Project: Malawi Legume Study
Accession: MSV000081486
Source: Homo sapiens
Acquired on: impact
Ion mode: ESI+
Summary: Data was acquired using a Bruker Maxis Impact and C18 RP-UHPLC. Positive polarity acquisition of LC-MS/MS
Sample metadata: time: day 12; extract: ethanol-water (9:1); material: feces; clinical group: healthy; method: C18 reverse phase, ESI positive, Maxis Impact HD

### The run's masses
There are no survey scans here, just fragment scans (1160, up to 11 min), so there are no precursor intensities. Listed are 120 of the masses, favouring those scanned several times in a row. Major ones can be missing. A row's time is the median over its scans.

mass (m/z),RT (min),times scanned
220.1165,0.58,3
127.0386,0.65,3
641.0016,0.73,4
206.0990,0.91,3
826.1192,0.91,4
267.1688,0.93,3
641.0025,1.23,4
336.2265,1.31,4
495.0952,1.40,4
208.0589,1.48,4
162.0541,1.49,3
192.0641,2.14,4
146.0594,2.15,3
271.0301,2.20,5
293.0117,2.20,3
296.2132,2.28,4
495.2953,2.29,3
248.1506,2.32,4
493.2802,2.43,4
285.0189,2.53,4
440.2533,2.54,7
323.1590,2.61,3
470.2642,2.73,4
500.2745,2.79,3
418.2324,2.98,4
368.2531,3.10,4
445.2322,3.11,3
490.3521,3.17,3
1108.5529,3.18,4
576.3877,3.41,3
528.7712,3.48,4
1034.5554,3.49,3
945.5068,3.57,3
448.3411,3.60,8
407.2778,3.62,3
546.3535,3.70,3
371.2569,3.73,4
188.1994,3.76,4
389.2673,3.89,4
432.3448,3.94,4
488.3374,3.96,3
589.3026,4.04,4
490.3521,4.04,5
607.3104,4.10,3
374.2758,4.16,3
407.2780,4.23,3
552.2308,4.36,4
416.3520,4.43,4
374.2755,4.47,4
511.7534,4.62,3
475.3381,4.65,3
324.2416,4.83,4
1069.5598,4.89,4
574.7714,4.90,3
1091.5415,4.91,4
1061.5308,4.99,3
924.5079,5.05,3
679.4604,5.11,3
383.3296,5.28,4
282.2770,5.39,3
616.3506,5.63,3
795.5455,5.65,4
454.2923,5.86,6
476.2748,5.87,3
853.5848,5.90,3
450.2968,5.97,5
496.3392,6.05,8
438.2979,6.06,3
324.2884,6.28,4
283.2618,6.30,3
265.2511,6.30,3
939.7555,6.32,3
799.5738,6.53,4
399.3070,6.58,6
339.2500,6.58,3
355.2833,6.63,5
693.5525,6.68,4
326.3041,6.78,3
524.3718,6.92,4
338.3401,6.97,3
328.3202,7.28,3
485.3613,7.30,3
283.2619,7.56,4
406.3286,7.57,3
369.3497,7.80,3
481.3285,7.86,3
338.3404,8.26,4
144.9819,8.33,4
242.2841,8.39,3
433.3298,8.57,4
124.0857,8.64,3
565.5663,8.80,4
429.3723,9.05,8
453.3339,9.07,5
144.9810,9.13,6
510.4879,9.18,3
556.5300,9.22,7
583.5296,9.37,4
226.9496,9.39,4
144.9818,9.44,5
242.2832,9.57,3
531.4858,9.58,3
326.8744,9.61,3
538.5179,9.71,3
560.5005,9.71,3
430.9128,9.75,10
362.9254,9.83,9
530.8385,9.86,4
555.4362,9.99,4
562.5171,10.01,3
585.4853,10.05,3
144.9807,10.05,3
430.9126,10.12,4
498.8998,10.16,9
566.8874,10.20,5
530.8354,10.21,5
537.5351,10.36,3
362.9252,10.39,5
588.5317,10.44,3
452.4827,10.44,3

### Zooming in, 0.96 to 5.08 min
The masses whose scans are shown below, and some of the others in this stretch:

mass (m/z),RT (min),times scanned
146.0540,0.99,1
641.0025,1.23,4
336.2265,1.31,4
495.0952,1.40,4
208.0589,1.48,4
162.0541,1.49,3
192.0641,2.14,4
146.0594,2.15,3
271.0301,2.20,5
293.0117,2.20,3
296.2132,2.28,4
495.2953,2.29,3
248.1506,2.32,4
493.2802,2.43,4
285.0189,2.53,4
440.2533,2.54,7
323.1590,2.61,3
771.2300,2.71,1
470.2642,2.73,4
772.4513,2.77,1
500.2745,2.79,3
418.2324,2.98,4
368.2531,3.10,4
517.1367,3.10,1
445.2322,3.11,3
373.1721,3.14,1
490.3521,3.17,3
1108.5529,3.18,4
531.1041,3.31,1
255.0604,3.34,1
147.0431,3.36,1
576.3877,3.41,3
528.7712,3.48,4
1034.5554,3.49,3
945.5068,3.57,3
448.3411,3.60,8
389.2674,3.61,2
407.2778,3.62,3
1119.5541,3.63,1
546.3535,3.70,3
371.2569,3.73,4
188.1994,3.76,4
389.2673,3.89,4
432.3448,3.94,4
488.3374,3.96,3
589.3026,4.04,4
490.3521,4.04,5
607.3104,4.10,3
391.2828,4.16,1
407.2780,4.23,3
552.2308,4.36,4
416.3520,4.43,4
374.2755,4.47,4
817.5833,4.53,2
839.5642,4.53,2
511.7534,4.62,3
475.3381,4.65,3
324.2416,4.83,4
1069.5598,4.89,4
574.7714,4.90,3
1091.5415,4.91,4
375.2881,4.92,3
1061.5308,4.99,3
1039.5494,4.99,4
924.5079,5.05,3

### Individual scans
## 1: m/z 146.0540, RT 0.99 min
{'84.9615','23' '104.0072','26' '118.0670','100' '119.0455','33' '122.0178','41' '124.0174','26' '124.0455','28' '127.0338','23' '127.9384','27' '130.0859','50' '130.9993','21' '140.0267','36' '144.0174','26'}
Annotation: Mass differences fit C3H6 to 104.0072. No formula scored well. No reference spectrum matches.

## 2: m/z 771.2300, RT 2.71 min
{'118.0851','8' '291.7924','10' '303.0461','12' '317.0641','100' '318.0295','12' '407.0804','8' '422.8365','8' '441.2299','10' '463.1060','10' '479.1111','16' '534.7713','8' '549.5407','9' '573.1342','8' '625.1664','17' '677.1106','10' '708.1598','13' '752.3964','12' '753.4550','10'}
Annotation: Likely formula C34H42O20 ([M+H]+, ion C34H43O20+). Estimated probability 0.78.
Peak assignments:
  463.1060 = C18H23O14+
  407.0804 = C15H19O13+
  317.0641 = C16H13O7+

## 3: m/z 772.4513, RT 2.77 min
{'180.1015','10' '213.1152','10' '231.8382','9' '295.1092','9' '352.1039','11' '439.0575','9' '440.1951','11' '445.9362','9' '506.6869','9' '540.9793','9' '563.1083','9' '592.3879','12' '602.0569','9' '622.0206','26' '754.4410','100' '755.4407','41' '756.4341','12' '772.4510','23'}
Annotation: Mass differences fit H2O to 754.4410, C6H12O6 to 592.3879. No formula scored well. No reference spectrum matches.

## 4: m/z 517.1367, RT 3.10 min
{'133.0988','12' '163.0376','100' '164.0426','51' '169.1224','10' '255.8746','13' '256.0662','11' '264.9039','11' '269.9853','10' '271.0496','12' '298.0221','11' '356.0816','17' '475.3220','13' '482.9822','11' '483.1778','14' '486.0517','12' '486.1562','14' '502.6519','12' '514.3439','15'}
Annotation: Small ions: 169.1224 C10H17O2+. No formula scored well. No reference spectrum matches.

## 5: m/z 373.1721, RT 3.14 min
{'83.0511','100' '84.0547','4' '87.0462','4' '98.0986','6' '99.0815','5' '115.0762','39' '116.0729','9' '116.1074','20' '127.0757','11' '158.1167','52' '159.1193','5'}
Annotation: Ion formula probably C18H26N2NaO5+. This ion alone may not settle the call.

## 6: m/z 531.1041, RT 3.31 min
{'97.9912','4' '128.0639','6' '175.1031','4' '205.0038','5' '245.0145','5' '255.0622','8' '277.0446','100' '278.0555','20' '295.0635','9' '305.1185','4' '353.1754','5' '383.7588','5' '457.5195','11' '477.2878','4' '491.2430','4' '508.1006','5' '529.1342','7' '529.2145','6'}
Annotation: Ion formula C30H20NaO8+; adduct and structure open. This scan alone may not settle the call.

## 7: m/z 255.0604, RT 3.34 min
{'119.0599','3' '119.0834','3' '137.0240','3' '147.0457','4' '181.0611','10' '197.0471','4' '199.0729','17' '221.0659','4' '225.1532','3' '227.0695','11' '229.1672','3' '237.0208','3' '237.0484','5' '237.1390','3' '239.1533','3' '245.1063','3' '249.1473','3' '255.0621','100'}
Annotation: Mass differences fit C2H2O3 to 181.0611. Small ions: 119.0599 C7H7N2+. No formula scored well. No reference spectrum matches.

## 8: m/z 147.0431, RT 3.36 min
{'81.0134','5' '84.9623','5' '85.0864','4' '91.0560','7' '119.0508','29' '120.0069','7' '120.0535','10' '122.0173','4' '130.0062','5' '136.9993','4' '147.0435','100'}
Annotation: Ion formula C9H7O2+; adduct and structure open. This scan alone may not settle the call.

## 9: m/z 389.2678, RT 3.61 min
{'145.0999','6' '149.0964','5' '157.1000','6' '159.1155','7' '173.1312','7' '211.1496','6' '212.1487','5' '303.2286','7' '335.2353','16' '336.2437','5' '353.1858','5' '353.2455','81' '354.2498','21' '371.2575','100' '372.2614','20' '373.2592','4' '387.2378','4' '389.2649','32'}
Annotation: Ion formula C24H37O4+; adduct and structure open. Estimated probability 1.00. Likely class: Steroids and steroid derivatives.
Peak assignments:
  389.2649 = C24H37O4+ precursor
  371.2575 = C24H35O3+ (H2O lost)
  353.2455 = C24H33O2+ (2 H2O lost)
  335.2353 = C24H31O+ (3 H2O lost)
  173.1312 = C13H17+
  159.1155 = C12H15+
  157.1000 = C12H13+
  149.0964 = C10H13O+
  145.0999 = C11H13+
Candidates, with the chance of each:
  3beta-Hydroxy-11-oxo-5beta-chol-8-en-24-oic Acid, CC(CCC(=O)O)C1CCC2C3=C(C(=O)CC21C)C1(C)CCC(O)CC1CC3 as [M+H]+ 4%
  3,12-Diketocholanic acid, CC(CCC(=O)O)C1CCC2C3CCC4CC(=O)CCC4(C)C3CC(=O)C12C as [M+H]+ 4%
  3beta,7alpha,12alpha-Trihydroxychol-5-en-24-oic Acid, CC(CCC(=O)O)C1CCC2C3C(O)C=C4CC(O)CCC4(C)C3CC(O)C12C as [M+H-H2O]+ 3%
  none of these 89%

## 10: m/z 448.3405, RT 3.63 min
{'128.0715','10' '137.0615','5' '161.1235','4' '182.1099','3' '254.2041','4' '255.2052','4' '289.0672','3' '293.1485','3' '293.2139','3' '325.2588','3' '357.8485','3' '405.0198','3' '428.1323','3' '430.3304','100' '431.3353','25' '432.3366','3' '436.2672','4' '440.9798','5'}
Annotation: Ion formula C27H46NO4+; adduct and structure open. Estimated probability 0.98. Likely class: Steroids and steroid derivatives.
Peak assignments:
  430.3304 = C27H44NO3+ (H2O lost)

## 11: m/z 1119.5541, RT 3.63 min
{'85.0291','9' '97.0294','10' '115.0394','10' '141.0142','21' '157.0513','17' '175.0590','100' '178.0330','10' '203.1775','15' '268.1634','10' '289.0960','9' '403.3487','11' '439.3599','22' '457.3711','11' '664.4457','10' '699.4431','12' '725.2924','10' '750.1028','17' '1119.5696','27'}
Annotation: Small ions: 115.0394 C5H7O3+, 85.0291 C4H5O2+. No formula scored well. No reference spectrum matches.

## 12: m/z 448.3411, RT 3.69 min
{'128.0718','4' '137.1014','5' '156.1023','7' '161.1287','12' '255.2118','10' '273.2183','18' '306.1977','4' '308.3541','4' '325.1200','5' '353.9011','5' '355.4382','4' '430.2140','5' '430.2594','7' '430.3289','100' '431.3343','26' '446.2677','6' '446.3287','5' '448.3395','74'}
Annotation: Ion formula C27H46NO4+; adduct and structure open. Estimated probability 0.93. Likely class: Steroids and steroid derivatives.
Peak assignments:
  448.3395 = C27H46NO4+ precursor
  430.3289 = C27H44NO3+ (H2O lost)
  156.1023 = C8H14NO2+

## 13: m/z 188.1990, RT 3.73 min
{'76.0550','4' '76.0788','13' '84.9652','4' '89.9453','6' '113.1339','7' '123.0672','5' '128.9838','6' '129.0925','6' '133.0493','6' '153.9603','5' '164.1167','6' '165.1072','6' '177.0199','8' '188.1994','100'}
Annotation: Ion formula probably C11H26NO+. This scan alone may not settle the call.

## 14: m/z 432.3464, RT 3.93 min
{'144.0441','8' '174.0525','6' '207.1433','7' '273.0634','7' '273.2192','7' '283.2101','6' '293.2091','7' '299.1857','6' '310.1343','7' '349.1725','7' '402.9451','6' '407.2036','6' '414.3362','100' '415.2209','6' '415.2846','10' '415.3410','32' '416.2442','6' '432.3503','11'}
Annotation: Ion formula C27H46NO3+; adduct and structure open. Estimated probability 0.96.
Peak assignments:
  432.3503 = C27H46NO3+ precursor
  414.3362 = C27H44NO2+ (H2O lost)
  293.2091 = C18H29O3+ (C9H17N lost)
  273.2192 = C19H29O+ (C8H17NO2 lost)
  144.0441 = C9H6NO+

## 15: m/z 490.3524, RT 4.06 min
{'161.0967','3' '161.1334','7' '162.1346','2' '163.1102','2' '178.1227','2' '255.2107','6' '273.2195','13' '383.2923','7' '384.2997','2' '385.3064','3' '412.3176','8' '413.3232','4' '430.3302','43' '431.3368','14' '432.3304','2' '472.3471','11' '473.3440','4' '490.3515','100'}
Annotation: Likely formula C29H47NO5 ([M+H]+, ion C29H48NO5+). Estimated probability 0.92. Likely class: Steroids and steroid derivatives.
Peak assignments:
  490.3515 = C29H48NO5+ precursor
  431.3368 = C27H45NO3+•
  430.3302 = C27H44NO3+ (C2H4O2 lost)
  383.2923 = C26H39O2+ (C3H9NO3 lost)
  273.2195 = C19H29O+
  255.2107 = C19H27+
  178.1227 = C11H16NO+
Candidates for C29H47NO5 [M+H]+, with the chance of each:
  CC(=O)OC1CC(CO)CNC12OC1CC3C4CCC5CC(O)CCC5(C)C4CCC3(C)C1C2C (in silico) 15%
  CC(=O)OC1CCC2(C)C(CCC3C2CCC2(C)C3CC3OC4(NCC(CO)CC4O)C(C)C32)C1 (in silico) 3%
  none of these 82%

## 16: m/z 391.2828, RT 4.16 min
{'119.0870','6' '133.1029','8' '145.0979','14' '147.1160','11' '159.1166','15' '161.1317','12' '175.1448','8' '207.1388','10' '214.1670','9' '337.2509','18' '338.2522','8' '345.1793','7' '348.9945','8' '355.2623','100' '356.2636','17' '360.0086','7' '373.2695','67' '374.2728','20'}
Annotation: Ion formula C24H39O4+; adduct and structure open. Estimated probability 1.00. Likely class: Steroids and steroid derivatives.
Peak assignments:
  355.2623 = C24H35O2+ (2 H2O lost)
  337.2509 = C24H33O+ (3 H2O lost)
  161.1317 = C12H17+
  159.1166 = C12H15+
  147.1160 = C11H15+

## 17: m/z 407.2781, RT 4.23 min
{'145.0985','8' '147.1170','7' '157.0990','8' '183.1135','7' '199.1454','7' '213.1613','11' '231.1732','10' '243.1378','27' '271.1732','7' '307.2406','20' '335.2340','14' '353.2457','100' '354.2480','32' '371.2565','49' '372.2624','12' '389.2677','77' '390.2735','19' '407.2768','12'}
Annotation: Level 3: C24H38O5 | [M+H]+ | 3-alpha-7-beta-12-keto or isomer | CC(CCC(=O)O)C1CCC2C3C(O)CC4CC(O)CCC4(C)C3CC(=O)C12C The isomer 7-Ketodeoxycholic acid (CC(CCC(=O)O)C1CCC2C3C(=O)CC4CC(O)CCC4(C)C3CC(O)C12C) fits about as well. Belongs to Lipids and lipid-like molecules > Steroids and steroid derivatives.
Peak assignments:
  407.2768 = C24H39O5+ precursor
  389.2677 = C24H37O4+ (H2O lost)
  371.2565 = C24H35O3+ (2 H2O lost)
  353.2457 = C24H33O2+ (3 H2O lost)
  335.2340 = C24H31O+
  307.2406 = C23H31+
  231.1732 = C16H23O+ (C8H16O4 lost)
  147.1170 = C11H15+

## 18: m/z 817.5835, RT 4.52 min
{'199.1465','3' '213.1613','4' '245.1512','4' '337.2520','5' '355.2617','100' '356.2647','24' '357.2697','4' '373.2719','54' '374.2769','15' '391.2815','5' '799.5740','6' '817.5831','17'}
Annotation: Ion formula C48H81O10+; adduct and structure open. Estimated probability 1.00. Likely class: Steroids and steroid derivatives.
Peak assignments:
  817.5831 = C48H81O10+ precursor
  391.2815 = C24H39O4+
  373.2719 = C24H37O3+
  355.2617 = C24H35O2+
  337.2520 = C24H33O+

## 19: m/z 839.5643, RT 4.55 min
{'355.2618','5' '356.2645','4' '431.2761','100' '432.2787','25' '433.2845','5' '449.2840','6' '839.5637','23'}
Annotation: Ion formula C48H80NaO10+; adduct and structure open. Estimated probability 1.00. Likely class: Steroids and steroid derivatives.
Peak assignments:
  839.5637 = C48H80NaO10+ precursor
  355.2618 = C24H35O2+

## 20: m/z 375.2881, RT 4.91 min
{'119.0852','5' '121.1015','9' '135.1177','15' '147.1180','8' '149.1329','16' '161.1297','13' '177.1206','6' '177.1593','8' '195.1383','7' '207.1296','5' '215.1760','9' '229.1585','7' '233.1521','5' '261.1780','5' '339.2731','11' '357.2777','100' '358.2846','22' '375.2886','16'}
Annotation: Ion formula C24H39O3+; adduct and structure open. Estimated probability 1.00. Likely class: Steroids and steroid derivatives.
Peak assignments:
  375.2886 = C24H39O3+ precursor
  358.2846 = C24H38O2+•
  357.2777 = C24H37O2+ (H2O lost)
  233.1521 = C15H21O2+ (C9H18O lost)
  229.1585 = C16H21O+ (C8H18O2 lost)
  195.1383 = C12H19O2+ (C12H20O lost)
  149.1329 = C11H17+
  121.1015 = C9H13+
  119.0852 = C9H11+

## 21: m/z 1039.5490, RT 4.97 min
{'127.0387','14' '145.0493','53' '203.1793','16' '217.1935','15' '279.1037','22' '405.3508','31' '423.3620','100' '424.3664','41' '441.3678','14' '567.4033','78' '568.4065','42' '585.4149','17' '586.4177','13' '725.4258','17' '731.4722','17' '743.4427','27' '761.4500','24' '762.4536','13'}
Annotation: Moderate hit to 3-Rha(1-2)Ara(1-2)GluA-22-DDMP Soyasaponenol B (NMR), CC1=C(O)C(=O)CC(OC2CC(C)(C)CC3C4=CCC5C6(C)CCC(OC7OC(C(=O)O)C(O)C(O)C7OC7OCC(O)C(O)C7OC7OC(C)C(O)C(O)C7O)C(C)(CO)C6CCC5(C)C4(C)CCC23C)O1; C53H82O20 as [M+H]+. The formula is firmer than the structure. (Organooxygen compounds).
Peak assignments:
  743.4427 = C35H67O16+
  423.3620 = C30H47O+
  405.3508 = C30H45+
  217.1935 = C16H25+
  145.0493 = C6H9O4+

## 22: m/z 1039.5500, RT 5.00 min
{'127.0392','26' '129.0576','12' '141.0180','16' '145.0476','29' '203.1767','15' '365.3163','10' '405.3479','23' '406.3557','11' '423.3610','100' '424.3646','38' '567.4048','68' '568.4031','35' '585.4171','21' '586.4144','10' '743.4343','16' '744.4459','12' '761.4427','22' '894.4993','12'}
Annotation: [M+H]+ of C53H82O20; probably 3-Rha(1-2)Ara(1-2)GluA-22-DDMP Soyasaponenol B (NMR), CC1=C(O)C(=O)CC(OC2CC(C)(C)CC3C4=CCC5C6(C)CCC(OC7OC(C(=O)O)C(O)C(O)C7OC7OCC(O)C(O)C7OC7OC(C)C(O)C(O)C7O)C(C)(CO)C6CCC5(C)C4(C)CCC23C)O1 or a near isomer. Estimated probability 0.80. Likely class: Organooxygen compounds.
Peak assignments:
  894.4993 = C47H74O16+•
  761.4427 = C42H65O12+
  743.4343 = C42H63O11+
  585.4171 = C29H61O11+
  423.3610 = C30H47O+
  406.3557 = C30H46+•
  141.0180 = C6H5O4+
  127.0392 = C6H7O3+

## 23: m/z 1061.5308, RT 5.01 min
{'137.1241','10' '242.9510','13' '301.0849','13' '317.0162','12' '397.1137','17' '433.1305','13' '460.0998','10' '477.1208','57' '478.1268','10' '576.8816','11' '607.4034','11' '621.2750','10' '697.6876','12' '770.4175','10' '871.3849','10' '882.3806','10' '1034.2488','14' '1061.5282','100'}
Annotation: Elutes with scan 22, and the two masses fit one molecule, C53H82O20, as [M+H]+ there and [M+Na]+ here. The ion is then C53H82NaO20+.
Peak assignments:
  1061.5282 = C53H82NaO20+ precursor
  621.2750 = C28H45O15+
  397.1137 = C18H21O10+
  301.0849 = C20H13O3+
Candidates for C53H82O20 [M+Na]+, with the chance of each:
  3-Rha(1-2)Ara(1-2)GluA-22-DDMP Soyasaponenol B (NMR), CC1=C(O)C(=O)CC(OC2CC(C)(C)CC3C4=CCC5C6(C)CCC(OC7OC(C(=O)O)C(O)C(O)C7OC7OCC(O)C(O)C7OC7OC(C)C(O)C(O)C7O)C(C)(CO)C6CCC5(C)C4(C)CCC23C)O1 18%
  none of these 82%

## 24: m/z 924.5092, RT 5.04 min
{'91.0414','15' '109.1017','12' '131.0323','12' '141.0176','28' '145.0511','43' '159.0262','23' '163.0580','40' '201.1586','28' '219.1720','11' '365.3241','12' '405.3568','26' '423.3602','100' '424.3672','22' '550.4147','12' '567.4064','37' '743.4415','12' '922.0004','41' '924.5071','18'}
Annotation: Small ions: 109.1017 C8H13+. No formula scored well. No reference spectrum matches.

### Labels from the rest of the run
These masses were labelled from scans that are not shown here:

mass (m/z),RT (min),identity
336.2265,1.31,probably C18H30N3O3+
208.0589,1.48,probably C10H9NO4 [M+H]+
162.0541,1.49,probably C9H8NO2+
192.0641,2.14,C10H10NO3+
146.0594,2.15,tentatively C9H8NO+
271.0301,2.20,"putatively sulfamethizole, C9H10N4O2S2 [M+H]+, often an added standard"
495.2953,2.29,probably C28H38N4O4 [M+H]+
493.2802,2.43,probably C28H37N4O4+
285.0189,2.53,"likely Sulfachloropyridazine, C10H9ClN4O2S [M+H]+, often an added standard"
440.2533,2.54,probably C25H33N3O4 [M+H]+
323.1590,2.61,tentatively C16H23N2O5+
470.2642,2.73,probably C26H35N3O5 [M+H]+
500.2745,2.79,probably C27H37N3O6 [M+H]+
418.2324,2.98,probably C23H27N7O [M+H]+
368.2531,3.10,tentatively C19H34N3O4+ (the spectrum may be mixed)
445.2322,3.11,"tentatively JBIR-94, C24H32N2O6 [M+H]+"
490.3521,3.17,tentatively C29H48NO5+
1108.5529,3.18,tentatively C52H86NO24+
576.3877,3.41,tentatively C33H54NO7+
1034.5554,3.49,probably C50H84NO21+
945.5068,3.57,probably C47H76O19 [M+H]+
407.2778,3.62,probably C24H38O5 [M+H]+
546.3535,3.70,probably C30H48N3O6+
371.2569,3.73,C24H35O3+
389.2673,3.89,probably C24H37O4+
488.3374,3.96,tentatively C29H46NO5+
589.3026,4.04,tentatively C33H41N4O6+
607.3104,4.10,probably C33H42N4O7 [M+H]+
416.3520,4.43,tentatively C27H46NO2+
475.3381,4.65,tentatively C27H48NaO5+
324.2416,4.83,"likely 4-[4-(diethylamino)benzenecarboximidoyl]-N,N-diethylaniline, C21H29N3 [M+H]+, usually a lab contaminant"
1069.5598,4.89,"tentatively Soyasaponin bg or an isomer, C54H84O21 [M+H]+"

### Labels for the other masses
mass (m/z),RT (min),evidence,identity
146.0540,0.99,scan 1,unlabelled
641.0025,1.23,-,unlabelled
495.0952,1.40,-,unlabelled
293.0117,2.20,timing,"probably [M+Na]+ of the molecule that gives 271.0301 (putatively sulfamethizole), often an added standard"
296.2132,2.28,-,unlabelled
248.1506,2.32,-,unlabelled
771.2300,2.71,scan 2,probably C34H42O20 [M+H]+
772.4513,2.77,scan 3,unlabelled
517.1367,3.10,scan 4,unlabelled
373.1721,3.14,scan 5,tentatively C18H26N2NaO5+
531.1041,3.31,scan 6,probably C30H20NaO8+
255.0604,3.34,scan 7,unlabelled
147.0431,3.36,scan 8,probably C9H7O2+
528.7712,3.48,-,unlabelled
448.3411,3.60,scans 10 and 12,C27H46NO4+
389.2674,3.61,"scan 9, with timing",probably [M+H-H2O]+ of the molecule that gives 407.2778 (C24H38O5)
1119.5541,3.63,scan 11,unlabelled
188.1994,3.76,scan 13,tentatively C11H26NO+
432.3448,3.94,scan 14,C27H46NO3+
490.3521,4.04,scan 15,probably C29H47NO5 [M+H]+
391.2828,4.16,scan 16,C24H39O4+
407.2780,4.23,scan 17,"tentatively 3-alpha-7-beta-12-keto or an isomer, C24H38O5 [M+H]+"
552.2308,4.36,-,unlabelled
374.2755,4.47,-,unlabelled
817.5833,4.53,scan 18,C48H81O10+
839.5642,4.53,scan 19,C48H80NaO10+
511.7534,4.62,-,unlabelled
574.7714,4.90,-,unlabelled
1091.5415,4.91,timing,probably [M+Na]+ of the molecule that gives 1069.5598 (tentatively Soyasaponin bg or an isomer)
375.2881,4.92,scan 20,C24H39O3+
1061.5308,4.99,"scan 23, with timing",probably [M+Na]+ of the molecule that gives 1039.5494 (C53H82O20)
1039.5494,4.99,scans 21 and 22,"likely 3-Rha(1-2)Ara(1-2)GluA-22-DDMP Soyasaponenol B (NMR) or an isomer, C53H82O20 [M+H]+"
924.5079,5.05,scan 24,unlabelled

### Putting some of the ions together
- At 2.20 min, 2 masses probably come from one molecule, putatively sulfamethizole (C9H10N4O2S2), often an added standard: 271.0301 [M+H]+ and 293.0117 [M+Na]+.
- At 3.62 min, 2 masses probably come from one molecule, C24H38O5: 407.2778 [M+H]+ and 389.2674 [M+H-H2O]+.
- At 4.89 min, 2 masses probably come from one molecule, tentatively Soyasaponin bg or an isomer (C54H84O21): 1069.5598 [M+H]+ and 1091.5415 [M+Na]+.
- At 4.99 min, 2 masses probably come from one molecule, likely 3-Rha(1-2)Ara(1-2)GluA-22-DDMP Soyasaponenol B (NMR) or an isomer (C53H82O20): 1039.5494 [M+H]+ and 1061.5308 [M+Na]+.